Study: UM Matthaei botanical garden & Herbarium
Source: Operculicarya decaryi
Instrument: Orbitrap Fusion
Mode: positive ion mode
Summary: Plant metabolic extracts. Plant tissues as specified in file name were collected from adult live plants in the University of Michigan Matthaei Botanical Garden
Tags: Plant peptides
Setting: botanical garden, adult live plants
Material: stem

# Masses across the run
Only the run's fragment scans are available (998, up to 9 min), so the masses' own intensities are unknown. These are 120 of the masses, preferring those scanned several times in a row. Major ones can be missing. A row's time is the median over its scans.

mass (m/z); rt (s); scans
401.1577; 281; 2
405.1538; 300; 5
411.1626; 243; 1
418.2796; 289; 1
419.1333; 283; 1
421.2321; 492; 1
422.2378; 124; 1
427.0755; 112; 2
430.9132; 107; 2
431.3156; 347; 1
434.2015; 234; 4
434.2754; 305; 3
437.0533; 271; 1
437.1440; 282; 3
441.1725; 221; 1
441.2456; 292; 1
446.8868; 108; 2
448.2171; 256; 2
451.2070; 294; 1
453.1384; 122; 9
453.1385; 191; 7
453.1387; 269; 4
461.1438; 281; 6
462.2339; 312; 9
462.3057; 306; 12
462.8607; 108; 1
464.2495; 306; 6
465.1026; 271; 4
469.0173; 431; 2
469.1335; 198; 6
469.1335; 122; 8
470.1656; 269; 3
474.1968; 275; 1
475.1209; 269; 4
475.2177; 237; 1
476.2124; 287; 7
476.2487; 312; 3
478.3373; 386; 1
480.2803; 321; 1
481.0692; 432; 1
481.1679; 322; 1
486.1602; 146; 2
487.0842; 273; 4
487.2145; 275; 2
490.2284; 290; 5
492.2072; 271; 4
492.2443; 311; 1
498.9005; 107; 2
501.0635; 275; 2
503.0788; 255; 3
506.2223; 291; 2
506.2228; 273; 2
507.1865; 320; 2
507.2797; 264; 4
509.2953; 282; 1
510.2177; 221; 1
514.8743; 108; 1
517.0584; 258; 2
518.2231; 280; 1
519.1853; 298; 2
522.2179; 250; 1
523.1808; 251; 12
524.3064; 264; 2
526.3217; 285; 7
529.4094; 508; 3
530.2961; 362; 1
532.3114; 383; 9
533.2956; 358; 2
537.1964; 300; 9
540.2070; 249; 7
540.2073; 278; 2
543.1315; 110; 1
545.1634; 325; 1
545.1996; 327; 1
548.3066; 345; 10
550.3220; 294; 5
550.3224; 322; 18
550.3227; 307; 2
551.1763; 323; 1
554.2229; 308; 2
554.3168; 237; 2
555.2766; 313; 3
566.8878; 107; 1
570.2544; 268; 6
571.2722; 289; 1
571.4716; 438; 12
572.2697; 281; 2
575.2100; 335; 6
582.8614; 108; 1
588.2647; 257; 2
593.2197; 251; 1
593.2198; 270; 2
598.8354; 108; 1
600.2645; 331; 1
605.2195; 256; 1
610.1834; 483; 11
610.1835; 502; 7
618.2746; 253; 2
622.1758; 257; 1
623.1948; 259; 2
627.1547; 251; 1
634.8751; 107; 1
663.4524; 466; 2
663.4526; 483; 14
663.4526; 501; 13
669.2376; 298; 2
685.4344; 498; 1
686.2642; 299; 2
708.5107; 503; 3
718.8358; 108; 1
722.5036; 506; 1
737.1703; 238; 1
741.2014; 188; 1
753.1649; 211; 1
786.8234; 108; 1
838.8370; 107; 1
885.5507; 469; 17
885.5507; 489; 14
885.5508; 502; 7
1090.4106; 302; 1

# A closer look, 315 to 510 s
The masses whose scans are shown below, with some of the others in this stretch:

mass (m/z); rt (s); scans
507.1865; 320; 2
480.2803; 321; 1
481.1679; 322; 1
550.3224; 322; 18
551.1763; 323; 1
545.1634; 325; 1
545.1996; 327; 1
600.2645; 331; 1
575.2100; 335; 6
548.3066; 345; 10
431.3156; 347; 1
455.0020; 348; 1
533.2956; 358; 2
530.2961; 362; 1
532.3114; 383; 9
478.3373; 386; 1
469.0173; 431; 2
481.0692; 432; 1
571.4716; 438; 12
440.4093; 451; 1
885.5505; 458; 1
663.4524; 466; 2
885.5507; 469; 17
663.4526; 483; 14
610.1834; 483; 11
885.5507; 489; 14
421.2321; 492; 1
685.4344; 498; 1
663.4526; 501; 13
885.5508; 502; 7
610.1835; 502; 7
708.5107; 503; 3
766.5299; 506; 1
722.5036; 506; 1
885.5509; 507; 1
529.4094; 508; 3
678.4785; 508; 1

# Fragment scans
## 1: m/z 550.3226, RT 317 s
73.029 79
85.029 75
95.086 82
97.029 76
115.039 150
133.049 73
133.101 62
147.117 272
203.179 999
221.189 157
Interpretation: Likely formula C26H44O11 ([M+NH4]+, ion C26H48NO11+). Likely class: Prenol lipids.
Peak formulas, by exact mass:
  221.189 = C15H25O+
  203.179 = C15H23+
  147.117 = C11H15+
  133.101 = C10H13+
  133.049 = C5H9O4+
  115.039 = C5H7O3+
  97.029 = C5H5O2+
  95.086 = C7H11+
  85.029 = C4H5O2+
  73.029 = C3H5O2+

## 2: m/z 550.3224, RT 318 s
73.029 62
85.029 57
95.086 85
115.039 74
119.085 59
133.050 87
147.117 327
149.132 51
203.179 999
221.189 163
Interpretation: Likely formula C26H44O11 ([M+NH4]+, ion C26H48NO11+). Likely class: Prenol lipids.
Peak formulas, by exact mass:
  221.189 = C15H25O+
  203.179 = C15H23+
  149.132 = C11H17+
  147.117 = C11H15+
  133.050 = C5H9O4+
  119.085 = C9H11+
  115.039 = C5H7O3+
  95.086 = C7H11+
  85.029 = C4H5O2+
  73.029 = C3H5O2+

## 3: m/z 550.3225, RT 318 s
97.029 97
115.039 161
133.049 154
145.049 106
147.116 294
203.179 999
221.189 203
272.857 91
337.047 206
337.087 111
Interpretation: Likely formula C26H44O11 ([M+NH4]+, ion C26H48NO11+).
Peak formulas, by exact mass:
  221.189 = C15H25O+
  203.179 = C15H23+
  147.116 = C11H15+
  145.049 = C6H9O4+
  133.049 = C5H9O4+
  115.039 = C5H7O3+
  97.029 = C5H5O2+

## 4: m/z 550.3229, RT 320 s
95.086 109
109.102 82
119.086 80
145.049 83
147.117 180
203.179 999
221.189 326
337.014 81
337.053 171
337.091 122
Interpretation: Likely formula C26H44O11 ([M+NH4]+, ion C26H48NO11+).
Peak formulas, by exact mass:
  221.189 = C15H25O+
  203.179 = C15H23+
  147.117 = C11H15+
  145.049 = C6H9O4+
  119.086 = C9H11+
  109.102 = C8H13+
  95.086 = C7H11+

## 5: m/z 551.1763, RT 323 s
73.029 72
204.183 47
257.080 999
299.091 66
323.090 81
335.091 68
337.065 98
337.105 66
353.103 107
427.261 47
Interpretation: Likely formula C26H30O13 ([M+H]+, ion C26H31O13+). Likely class: Flavonoids.
Peak formulas, by exact mass:
  353.103 = C20H17O6+ (loss of C6H14O7)
  323.090 = C19H15O5+
  299.091 = C17H15O5+
  257.080 = C15H13O4+
  73.029 = C3H5O2+
Ranked candidates for C26H30O13 [M+H]+:
  O=C1CC(c2ccccc2)Oc2cc(OC3OC(COC4OCC(O)C(O)C4O)C(O)C(O)C3O)cc(O)c21 (in silico), p=0.13
  O=C1CC(c2ccccc2)Oc2cc(OC3OC(CO)C(O)C(O)C3OC3OCC(O)C(O)C3O)cc(O)c21, p=0.06
  other, p=0.81

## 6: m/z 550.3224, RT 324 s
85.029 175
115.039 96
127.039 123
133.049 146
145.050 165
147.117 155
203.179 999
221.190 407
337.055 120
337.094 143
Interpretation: Likely formula C26H44O11 ([M+NH4]+, ion C26H48NO11+).
Peak formulas, by exact mass:
  221.190 = C15H25O+
  203.179 = C15H23+
  147.117 = C11H15+
  145.050 = C6H9O4+
  133.049 = C5H9O4+
  127.039 = C6H7O3+
  115.039 = C5H7O3+
  85.029 = C4H5O2+

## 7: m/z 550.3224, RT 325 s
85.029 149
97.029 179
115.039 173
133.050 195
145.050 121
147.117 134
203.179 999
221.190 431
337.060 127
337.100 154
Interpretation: Likely formula C26H44O11 ([M+NH4]+, ion C26H48NO11+).
Peak formulas, by exact mass:
  337.100 = C12H19NO10+•
  221.190 = C15H25O+
  203.179 = C15H23+
  147.117 = C11H15+
  145.050 = C6H9O4+
  133.050 = C5H9O4+
  115.039 = C5H7O3+
  97.029 = C5H5O2+
  85.029 = C4H5O2+

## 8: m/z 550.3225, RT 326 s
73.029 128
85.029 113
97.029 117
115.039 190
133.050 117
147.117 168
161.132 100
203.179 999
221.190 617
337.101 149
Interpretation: Likely formula C26H44O11 ([M+NH4]+, ion C26H48NO11+).
Peak formulas, by exact mass:
  337.101 = C12H19NO10+•
  221.190 = C15H25O+
  203.179 = C15H23+
  161.132 = C12H17+
  147.117 = C11H15+
  133.050 = C5H9O4+
  115.039 = C5H7O3+
  97.029 = C5H5O2+
  85.029 = C4H5O2+
  73.029 = C3H5O2+

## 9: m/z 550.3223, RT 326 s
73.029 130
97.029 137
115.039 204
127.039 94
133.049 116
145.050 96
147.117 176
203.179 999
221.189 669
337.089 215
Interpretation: Likely formula C26H44O11 ([M+NH4]+, ion C26H48NO11+).
Peak formulas, by exact mass:
  221.189 = C15H25O+
  203.179 = C15H23+
  147.117 = C11H15+
  145.050 = C6H9O4+
  133.049 = C5H9O4+
  127.039 = C6H7O3+
  115.039 = C5H7O3+
  97.029 = C5H5O2+
  73.029 = C3H5O2+

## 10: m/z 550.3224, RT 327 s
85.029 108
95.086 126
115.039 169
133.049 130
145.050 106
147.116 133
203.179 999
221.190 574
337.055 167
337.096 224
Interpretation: Likely formula C26H44O11 ([M+NH4]+, ion C26H48NO11+).
Peak formulas, by exact mass:
  221.190 = C15H25O+
  203.179 = C15H23+
  147.116 = C11H15+
  145.050 = C6H9O4+
  133.049 = C5H9O4+
  115.039 = C5H7O3+
  95.086 = C7H11+
  85.029 = C4H5O2+

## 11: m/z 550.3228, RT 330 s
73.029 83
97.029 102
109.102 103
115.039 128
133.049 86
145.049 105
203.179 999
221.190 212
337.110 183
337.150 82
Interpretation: Likely formula C26H44O11 ([M+NH4]+, ion C26H48NO11+).
Peak formulas, by exact mass:
  337.150 = C14H25O9+
  221.190 = C15H25O+
  203.179 = C15H23+
  145.049 = C6H9O4+
  133.049 = C5H9O4+
  115.039 = C5H7O3+
  109.102 = C8H13+
  97.029 = C5H5O2+
  73.029 = C3H5O2+

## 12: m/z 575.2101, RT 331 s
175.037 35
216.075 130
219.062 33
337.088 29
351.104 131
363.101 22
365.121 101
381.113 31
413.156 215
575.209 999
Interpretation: Likely formula C27H36O12 ([M+Na]+, ion C27H36NaO12+). Likely class: Lignan glycosides.
Peak formulas, by exact mass:
  575.209 = precursor
  413.156 = C21H26NaO7+ (loss of C6H10O5)
  365.121 = C16H22NaO8+
  351.104 = C15H20NaO8+
  216.075 = C11H13NaO3+•
  175.037 = C8H8NaO3+
Ranked candidates for C27H36O12 [M+Na]+:
  C=CCc1cc(OC)c(OC(CO)C(O)c2ccc(OC3OC(CO)C(O)C(O)C3O)c(OC)c2)c(OC)c1 (in silico), p=0.17
  COCC=Cc1ccc(OC(CO)C(O)c2ccc(OC3OC(CO)C(O)C(O)C3O)c(OC)c2)c(OC)c1, p=0.13
  other, p=0.70

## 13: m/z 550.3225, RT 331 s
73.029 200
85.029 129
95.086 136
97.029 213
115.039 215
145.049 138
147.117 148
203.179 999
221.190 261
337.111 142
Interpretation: Likely formula C26H44O11 ([M+NH4]+, ion C26H48NO11+).
Peak formulas, by exact mass:
  221.190 = C15H25O+
  203.179 = C15H23+
  147.117 = C11H15+
  145.049 = C6H9O4+
  115.039 = C5H7O3+
  97.029 = C5H5O2+
  95.086 = C7H11+
  85.029 = C4H5O2+
  73.029 = C3H5O2+

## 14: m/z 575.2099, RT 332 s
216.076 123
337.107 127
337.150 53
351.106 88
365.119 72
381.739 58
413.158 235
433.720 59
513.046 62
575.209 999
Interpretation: Tentative composition C27H36NaO12+.
Peak formulas, by exact mass:
  575.209 = precursor
  413.158 = C21H26NaO7+ (loss of C6H10O5)
  365.119 = C16H22NaO8+
  351.106 = C15H20NaO8+
  337.150 = C14H25O9+
  216.076 = C11H13NaO3+•

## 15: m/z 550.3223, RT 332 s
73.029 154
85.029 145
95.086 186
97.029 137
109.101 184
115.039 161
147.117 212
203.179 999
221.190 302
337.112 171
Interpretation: Likely formula C26H44O11 ([M+NH4]+, ion C26H48NO11+).
Peak formulas, by exact mass:
  221.190 = C15H25O+
  203.179 = C15H23+
  147.117 = C11H15+
  115.039 = C5H7O3+
  109.101 = C8H13+
  97.029 = C5H5O2+
  95.086 = C7H11+
  85.029 = C4H5O2+
  73.029 = C3H5O2+

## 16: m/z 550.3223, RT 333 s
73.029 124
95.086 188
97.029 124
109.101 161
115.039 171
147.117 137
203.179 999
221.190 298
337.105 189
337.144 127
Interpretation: Likely formula C26H44O11 ([M+NH4]+, ion C26H48NO11+).
Peak formulas, by exact mass:
  221.190 = C15H25O+
  203.179 = C15H23+
  147.117 = C11H15+
  115.039 = C5H7O3+
  109.101 = C8H13+
  97.029 = C5H5O2+
  95.086 = C7H11+
  73.029 = C3H5O2+

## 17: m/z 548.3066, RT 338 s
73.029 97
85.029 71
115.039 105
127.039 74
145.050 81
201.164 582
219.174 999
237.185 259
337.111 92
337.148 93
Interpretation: Likely formula C26H42O11 ([M+NH4]+, ion C26H46NO11+).
Peak formulas, by exact mass:
  337.148 = C14H25O9+
  237.185 = C15H25O2+
  219.174 = C15H23O+
  201.164 = C15H21+
  145.050 = C6H9O4+
  127.039 = C6H7O3+
  115.039 = C5H7O3+
  85.029 = C4H5O2+
  73.029 = C3H5O2+

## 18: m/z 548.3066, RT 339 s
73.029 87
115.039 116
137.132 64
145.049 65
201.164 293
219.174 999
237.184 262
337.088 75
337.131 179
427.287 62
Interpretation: Likely formula C26H42O11 ([M+NH4]+, ion C26H46NO11+).
Peak formulas, by exact mass:
  237.184 = C15H25O2+
  219.174 = C15H23O+
  201.164 = C15H21+
  145.049 = C6H9O4+
  137.132 = C10H17+
  115.039 = C5H7O3+
  73.029 = C3H5O2+

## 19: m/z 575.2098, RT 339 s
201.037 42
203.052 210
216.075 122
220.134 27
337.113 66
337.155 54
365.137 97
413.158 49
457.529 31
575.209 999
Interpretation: Likely formula C27H36O12 ([M+Na]+, ion C27H36NaO12+).
Peak formulas, by exact mass:
  575.209 = precursor
  413.158 = C21H26NaO7+ (loss of C6H10O5)
  365.137 = C20H22NaO5+
  337.113 = C13H21O10+
  216.075 = C11H13NaO3+•
  203.052 = C6H12NaO6+
  201.037 = C6H10NaO6+
Ranked candidates for C27H36O12 [M+Na]+:
  C=CCc1cc(OC)c(OC(CO)C(OC2OC(CO)C(O)C(O)C2O)c2ccc(O)c(OC)c2)c(OC)c1 (in silico), p=0.13
  COCC=Cc1ccc(OC(CO)C(OC2OC(CO)C(O)C(O)C2O)c2ccc(O)c(OC)c2)c(OC)c1 (in silico), p=0.08
  other, p=0.79

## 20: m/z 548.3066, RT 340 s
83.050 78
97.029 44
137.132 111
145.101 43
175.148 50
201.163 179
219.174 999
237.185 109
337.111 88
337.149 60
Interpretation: Likely formula C26H42O11 ([M+NH4]+, ion C26H46NO11+).
Peak formulas, by exact mass:
  337.149 = C14H25O9+
  237.185 = C15H25O2+
  219.174 = C15H23O+
  201.163 = C15H21+
  175.148 = C13H19+
  145.101 = C11H13+
  137.132 = C10H17+
  97.029 = C5H5O2+
  83.050 = C5H7O+

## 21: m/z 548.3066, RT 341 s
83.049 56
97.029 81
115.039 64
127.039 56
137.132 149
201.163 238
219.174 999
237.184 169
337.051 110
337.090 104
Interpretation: Likely formula C26H42O11 ([M+NH4]+, ion C26H46NO11+).
Peak formulas, by exact mass:
  237.184 = C15H25O2+
  219.174 = C15H23O+
  201.163 = C15H21+
  137.132 = C10H17+
  127.039 = C6H7O3+
  115.039 = C5H7O3+
  97.029 = C5H5O2+
  83.049 = C5H7O+

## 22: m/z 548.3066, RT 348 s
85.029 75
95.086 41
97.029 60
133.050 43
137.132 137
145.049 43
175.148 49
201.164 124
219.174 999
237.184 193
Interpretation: Likely formula C26H42O11 ([M+NH4]+, ion C26H46NO11+).
Peak formulas, by exact mass:
  237.184 = C15H25O2+
  219.174 = C15H23O+
  201.164 = C15H21+
  175.148 = C13H19+
  145.049 = C6H9O4+
  137.132 = C10H17+
  133.050 = C5H9O4+
  97.029 = C5H5O2+
  95.086 = C7H11+
  85.029 = C4H5O2+

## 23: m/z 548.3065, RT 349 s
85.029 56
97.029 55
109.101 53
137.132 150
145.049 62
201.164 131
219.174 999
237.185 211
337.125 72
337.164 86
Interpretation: Likely formula C26H42O11 ([M+NH4]+, ion C26H46NO11+).
Peak formulas, by exact mass:
  237.185 = C15H25O2+
  219.174 = C15H23O+
  201.164 = C15H21+
  145.049 = C6H9O4+
  137.132 = C10H17+
  109.101 = C8H13+
  97.029 = C5H5O2+
  85.029 = C4H5O2+

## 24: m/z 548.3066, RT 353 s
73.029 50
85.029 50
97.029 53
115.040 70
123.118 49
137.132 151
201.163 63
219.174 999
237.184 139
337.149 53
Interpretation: Likely formula C26H42O11 ([M+NH4]+, ion C26H46NO11+).
Peak formulas, by exact mass:
  337.149 = C14H25O9+
  237.184 = C15H25O2+
  219.174 = C15H23O+
  201.163 = C15H21+
  137.132 = C10H17+
  123.118 = C9H15+
  115.040 = C5H7O3+
  97.029 = C5H5O2+
  85.029 = C4H5O2+
  73.029 = C3H5O2+

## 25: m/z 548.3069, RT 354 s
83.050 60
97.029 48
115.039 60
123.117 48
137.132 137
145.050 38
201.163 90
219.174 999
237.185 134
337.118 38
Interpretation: Likely formula C26H42O11 ([M+NH4]+, ion C26H46NO11+).
Peak formulas, by exact mass:
  237.185 = C15H25O2+
  219.174 = C15H23O+
  201.163 = C15H21+
  137.132 = C10H17+
  123.117 = C9H15+
  115.039 = C5H7O3+
  97.029 = C5H5O2+
  83.050 = C5H7O+

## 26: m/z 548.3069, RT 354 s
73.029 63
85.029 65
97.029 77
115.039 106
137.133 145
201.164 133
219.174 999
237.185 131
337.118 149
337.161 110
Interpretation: Likely formula C26H42O11 ([M+NH4]+, ion C26H46NO11+).
Peak formulas, by exact mass:
  237.185 = C15H25O2+
  219.174 = C15H23O+
  201.164 = C15H21+
  137.133 = C10H17+
  115.039 = C5H7O3+
  97.029 = C5H5O2+
  85.029 = C4H5O2+
  73.029 = C3H5O2+

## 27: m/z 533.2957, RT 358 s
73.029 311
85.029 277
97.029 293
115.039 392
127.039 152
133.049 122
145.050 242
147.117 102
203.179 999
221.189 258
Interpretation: Likely formula C26H44O11 ([M+H]+, ion C26H45O11+).
Peak formulas, by exact mass:
  221.189 = C15H25O+
  203.179 = C15H23+
  147.117 = C11H15+
  145.050 = C6H9O4+
  133.049 = C5H9O4+
  127.039 = C6H7O3+
  115.039 = C5H7O3+
  97.029 = C5H5O2+
  85.029 = C4H5O2+
  73.029 = C3H5O2+

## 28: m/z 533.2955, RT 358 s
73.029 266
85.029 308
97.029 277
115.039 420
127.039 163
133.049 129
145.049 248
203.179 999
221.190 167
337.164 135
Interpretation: Likely formula C26H44O11 ([M+H]+, ion C26H45O11+).
Peak formulas, by exact mass:
  221.190 = C15H25O+
  203.179 = C15H23+
  145.049 = C6H9O4+
  133.049 = C5H9O4+
  127.039 = C6H7O3+
  115.039 = C5H7O3+
  97.029 = C5H5O2+
  85.029 = C4H5O2+
  73.029 = C3H5O2+

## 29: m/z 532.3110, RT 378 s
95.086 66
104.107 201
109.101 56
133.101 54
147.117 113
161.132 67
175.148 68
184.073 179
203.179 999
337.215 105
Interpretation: Composition C26H46NO10+; not identified further.
Peak formulas, by exact mass:
  203.179 = C15H23+
  175.148 = C13H19+
  161.132 = C12H17+
  147.117 = C11H15+
  133.101 = C10H13+
  109.101 = C8H13+
  95.086 = C7H11+

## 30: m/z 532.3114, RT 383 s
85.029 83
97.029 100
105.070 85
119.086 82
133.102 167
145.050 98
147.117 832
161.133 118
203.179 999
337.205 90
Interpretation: Likely formula C26H42O10 ([M+NH4]+, ion C26H46NO10+). Likely class: Prenol lipids.
Peak formulas, by exact mass:
  203.179 = C15H23+
  161.133 = C12H17+
  147.117 = C11H15+
  145.050 = C6H9O4+
  133.102 = C10H13+
  119.086 = C9H11+
  105.070 = C8H9+
  97.029 = C5H5O2+
  85.029 = C4H5O2+

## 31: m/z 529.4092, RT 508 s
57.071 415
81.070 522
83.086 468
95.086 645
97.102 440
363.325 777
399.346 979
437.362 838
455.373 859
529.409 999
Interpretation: Tentative composition C30H57O7+.
Peak formulas, by exact mass:
  529.409 = precursor
  455.373 = C27H51O5+ (loss of C3H6O2)
  437.362 = C27H49O4+ (loss of C3H8O3)
  399.346 = C24H47O4+ (loss of C6H10O3)
  363.325 = C24H43O2+ (loss of C6H14O5)
  97.102 = C7H13+
  95.086 = C7H11+
  83.086 = C6H11+
  81.070 = C6H9+
  57.071 = C4H9+

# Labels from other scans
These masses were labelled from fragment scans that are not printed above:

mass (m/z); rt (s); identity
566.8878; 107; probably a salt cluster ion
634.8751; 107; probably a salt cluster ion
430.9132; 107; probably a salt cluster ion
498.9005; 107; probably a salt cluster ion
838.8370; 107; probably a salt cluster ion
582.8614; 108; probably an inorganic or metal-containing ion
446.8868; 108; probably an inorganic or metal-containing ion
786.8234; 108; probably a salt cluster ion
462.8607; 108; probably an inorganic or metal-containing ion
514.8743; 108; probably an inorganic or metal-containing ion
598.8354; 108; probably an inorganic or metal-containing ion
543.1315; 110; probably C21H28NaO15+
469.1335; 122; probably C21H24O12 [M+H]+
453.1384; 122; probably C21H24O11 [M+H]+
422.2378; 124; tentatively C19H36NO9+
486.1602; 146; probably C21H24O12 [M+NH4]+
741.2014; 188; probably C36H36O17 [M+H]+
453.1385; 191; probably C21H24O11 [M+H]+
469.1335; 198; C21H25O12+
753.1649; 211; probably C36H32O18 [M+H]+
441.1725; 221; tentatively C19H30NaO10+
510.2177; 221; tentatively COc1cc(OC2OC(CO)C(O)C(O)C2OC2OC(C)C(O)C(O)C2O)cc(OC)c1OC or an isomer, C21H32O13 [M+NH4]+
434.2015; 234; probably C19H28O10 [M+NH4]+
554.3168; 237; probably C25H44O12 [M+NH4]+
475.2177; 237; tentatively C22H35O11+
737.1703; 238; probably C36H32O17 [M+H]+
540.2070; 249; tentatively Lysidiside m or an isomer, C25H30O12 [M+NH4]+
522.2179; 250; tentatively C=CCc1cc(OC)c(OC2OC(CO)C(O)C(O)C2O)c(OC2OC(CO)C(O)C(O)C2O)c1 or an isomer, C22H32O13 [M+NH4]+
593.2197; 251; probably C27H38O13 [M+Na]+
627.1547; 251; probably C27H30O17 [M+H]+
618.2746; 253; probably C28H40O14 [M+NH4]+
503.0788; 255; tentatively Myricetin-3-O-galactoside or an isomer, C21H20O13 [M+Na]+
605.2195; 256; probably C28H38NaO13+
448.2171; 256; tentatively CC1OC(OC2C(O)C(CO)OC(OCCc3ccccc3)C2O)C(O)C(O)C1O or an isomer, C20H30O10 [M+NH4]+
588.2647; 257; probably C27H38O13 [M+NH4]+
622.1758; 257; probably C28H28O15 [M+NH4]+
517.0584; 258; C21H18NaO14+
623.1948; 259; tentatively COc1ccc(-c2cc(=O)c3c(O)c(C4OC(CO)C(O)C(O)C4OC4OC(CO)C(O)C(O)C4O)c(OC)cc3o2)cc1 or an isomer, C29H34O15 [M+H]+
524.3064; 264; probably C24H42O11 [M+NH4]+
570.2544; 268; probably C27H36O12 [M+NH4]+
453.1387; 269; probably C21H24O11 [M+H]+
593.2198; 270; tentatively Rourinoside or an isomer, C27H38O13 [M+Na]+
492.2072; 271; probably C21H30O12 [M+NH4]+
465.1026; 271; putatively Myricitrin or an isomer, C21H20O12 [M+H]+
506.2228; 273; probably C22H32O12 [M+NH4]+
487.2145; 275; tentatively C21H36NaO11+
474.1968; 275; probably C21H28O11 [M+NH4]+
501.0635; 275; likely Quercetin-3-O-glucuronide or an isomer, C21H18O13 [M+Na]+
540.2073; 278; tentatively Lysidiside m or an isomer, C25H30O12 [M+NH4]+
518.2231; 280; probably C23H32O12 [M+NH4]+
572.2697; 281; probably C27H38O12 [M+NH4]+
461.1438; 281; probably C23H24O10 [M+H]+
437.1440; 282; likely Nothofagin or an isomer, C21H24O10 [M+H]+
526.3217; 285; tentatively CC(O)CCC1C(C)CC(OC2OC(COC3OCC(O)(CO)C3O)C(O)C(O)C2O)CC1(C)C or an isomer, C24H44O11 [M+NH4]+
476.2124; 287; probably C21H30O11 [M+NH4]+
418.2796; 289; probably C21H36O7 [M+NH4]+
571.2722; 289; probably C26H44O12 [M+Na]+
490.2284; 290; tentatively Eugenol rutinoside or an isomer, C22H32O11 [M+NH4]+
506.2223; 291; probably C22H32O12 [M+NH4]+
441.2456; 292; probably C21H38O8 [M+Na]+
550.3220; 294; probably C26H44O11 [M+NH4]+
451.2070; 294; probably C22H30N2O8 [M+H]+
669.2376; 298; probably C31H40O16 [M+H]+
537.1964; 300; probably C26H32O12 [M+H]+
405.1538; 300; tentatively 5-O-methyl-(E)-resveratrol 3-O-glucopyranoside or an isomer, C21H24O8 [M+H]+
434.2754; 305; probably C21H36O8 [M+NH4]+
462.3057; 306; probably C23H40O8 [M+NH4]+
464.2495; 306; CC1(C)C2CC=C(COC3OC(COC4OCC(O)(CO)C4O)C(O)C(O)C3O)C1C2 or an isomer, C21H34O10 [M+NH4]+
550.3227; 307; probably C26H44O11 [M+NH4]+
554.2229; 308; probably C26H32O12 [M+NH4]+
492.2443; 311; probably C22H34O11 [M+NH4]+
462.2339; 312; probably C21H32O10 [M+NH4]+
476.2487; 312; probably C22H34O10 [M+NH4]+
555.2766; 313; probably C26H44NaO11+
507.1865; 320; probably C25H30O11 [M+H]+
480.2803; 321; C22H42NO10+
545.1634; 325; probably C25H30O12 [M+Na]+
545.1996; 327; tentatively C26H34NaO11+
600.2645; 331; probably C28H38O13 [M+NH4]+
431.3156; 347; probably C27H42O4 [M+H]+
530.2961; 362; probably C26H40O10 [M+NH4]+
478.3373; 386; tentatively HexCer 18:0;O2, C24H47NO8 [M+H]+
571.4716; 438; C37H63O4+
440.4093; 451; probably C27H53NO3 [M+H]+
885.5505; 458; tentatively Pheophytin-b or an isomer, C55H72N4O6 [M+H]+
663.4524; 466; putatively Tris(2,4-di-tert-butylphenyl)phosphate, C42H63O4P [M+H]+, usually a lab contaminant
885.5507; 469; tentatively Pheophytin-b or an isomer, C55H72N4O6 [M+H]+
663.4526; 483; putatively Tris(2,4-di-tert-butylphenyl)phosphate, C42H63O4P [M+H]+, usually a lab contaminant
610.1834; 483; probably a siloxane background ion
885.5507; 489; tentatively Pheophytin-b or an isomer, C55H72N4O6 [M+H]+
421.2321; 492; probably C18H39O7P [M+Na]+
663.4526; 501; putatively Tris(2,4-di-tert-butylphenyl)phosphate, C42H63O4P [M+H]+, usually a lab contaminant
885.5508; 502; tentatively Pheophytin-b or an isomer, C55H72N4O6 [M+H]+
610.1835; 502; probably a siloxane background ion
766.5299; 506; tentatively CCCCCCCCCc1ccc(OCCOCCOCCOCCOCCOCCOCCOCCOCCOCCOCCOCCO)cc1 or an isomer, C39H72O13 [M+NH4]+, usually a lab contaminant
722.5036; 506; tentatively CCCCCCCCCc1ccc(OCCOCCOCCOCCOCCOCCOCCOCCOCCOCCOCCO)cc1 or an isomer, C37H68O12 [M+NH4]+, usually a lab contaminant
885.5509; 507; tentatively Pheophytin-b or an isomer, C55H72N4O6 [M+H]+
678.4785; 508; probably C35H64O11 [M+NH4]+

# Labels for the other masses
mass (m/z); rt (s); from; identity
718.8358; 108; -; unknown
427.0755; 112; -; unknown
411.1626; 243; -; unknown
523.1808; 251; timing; probably [M+H]+ of the molecule that gives 540.2070 (tentatively Lysidiside m or an isomer)
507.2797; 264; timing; probably [M+H]+ of the molecule that gives 524.3064 (C24H42O11)
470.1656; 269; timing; probably [M+NH4]+ of the molecule that gives 453.1387 (C21H24O11)
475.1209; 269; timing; probably [M+Na]+ of the molecule that gives 453.1387 (C21H24O11)
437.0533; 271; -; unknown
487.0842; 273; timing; probably [M+Na]+ of the molecule that gives 465.1026 (putatively Myricitrin or an isomer)
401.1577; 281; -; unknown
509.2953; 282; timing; probably [M+H]+ of the molecule that gives 526.3217 (C24H44O11)
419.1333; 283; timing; probably [M+H-H2O]+ of the molecule that gives 437.1440 (likely Nothofagin or an isomer)
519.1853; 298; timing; probably [M+H-H2O]+ of the molecule that gives 537.1964 (C26H32O12)
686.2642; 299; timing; probably [M+NH4]+ of the molecule that gives 669.2376 (C31H40O16)
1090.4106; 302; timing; probably [2M+NH4]+ of the molecule that gives 537.1964 (C26H32O12)
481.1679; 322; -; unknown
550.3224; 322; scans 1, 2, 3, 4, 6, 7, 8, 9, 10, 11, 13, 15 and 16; probably C26H44O11 [M+NH4]+
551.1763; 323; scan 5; probably C26H30O13 [M+H]+
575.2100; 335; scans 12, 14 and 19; probably C27H36O12 [M+Na]+
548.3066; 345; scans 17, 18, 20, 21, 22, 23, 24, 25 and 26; probably C26H42O11 [M+NH4]+
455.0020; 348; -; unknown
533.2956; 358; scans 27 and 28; probably C26H44O11 [M+H]+
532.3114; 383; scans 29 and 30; probably C26H42O10 [M+NH4]+
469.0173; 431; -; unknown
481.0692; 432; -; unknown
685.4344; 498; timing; probably [M+Na]+ of the molecule that gives 663.4526 (putatively Tris(2,4-di-tert-butylphenyl)phosphate), usually a lab contaminant
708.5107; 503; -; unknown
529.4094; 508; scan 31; tentatively C30H57O7+

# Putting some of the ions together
- At 249 s, 2 masses probably come from one molecule, tentatively Lysidiside m or an isomer (C25H30O12): 540.2070 [M+NH4]+ and 523.1808 [M+H]+.
- At 264 s, 2 masses probably come from one molecule, C24H42O11: 524.3064 [M+NH4]+ and 507.2797 [M+H]+.
- At 269 s, 3 masses probably come from one molecule, C21H24O11: 453.1387 [M+H]+, 475.1209 [M+Na]+ and 470.1656 [M+NH4]+.
- At 271 s, 2 masses probably come from one molecule, putatively Myricitrin or an isomer (C21H20O12): 465.1026 [M+H]+ and 487.0842 [M+Na]+.
- At 282 s, 2 masses probably come from one molecule, likely Nothofagin or an isomer (C21H24O10): 437.1440 [M+H]+ and 419.1333 [M+H-H2O]+.
- At 285 s, 2 masses probably come from one molecule, tentatively CC(O)CCC1C(C)CC(OC2OC(COC3OCC(O)(CO)C3O)C(O)C(O)C2O)CC1(C)C or an isomer (C24H44O11): 526.3217 [M+NH4]+ and 509.2953 [M+H]+.
- At 298 s, 2 masses probably come from one molecule, C31H40O16: 669.2376 [M+H]+ and 686.2642 [M+NH4]+.
- At 300 s, 3 masses probably come from one molecule, C26H32O12: 537.1964 [M+H]+, 519.1853 [M+H-H2O]+ and 1090.4106 [2M+NH4]+.
- At 501 s, 2 masses probably come from one molecule, putatively Tris(2,4-di-tert-butylphenyl)phosphate (C42H63O4P), usually a lab contaminant: 663.4526 [M+H]+ and 685.4344 [M+Na]+.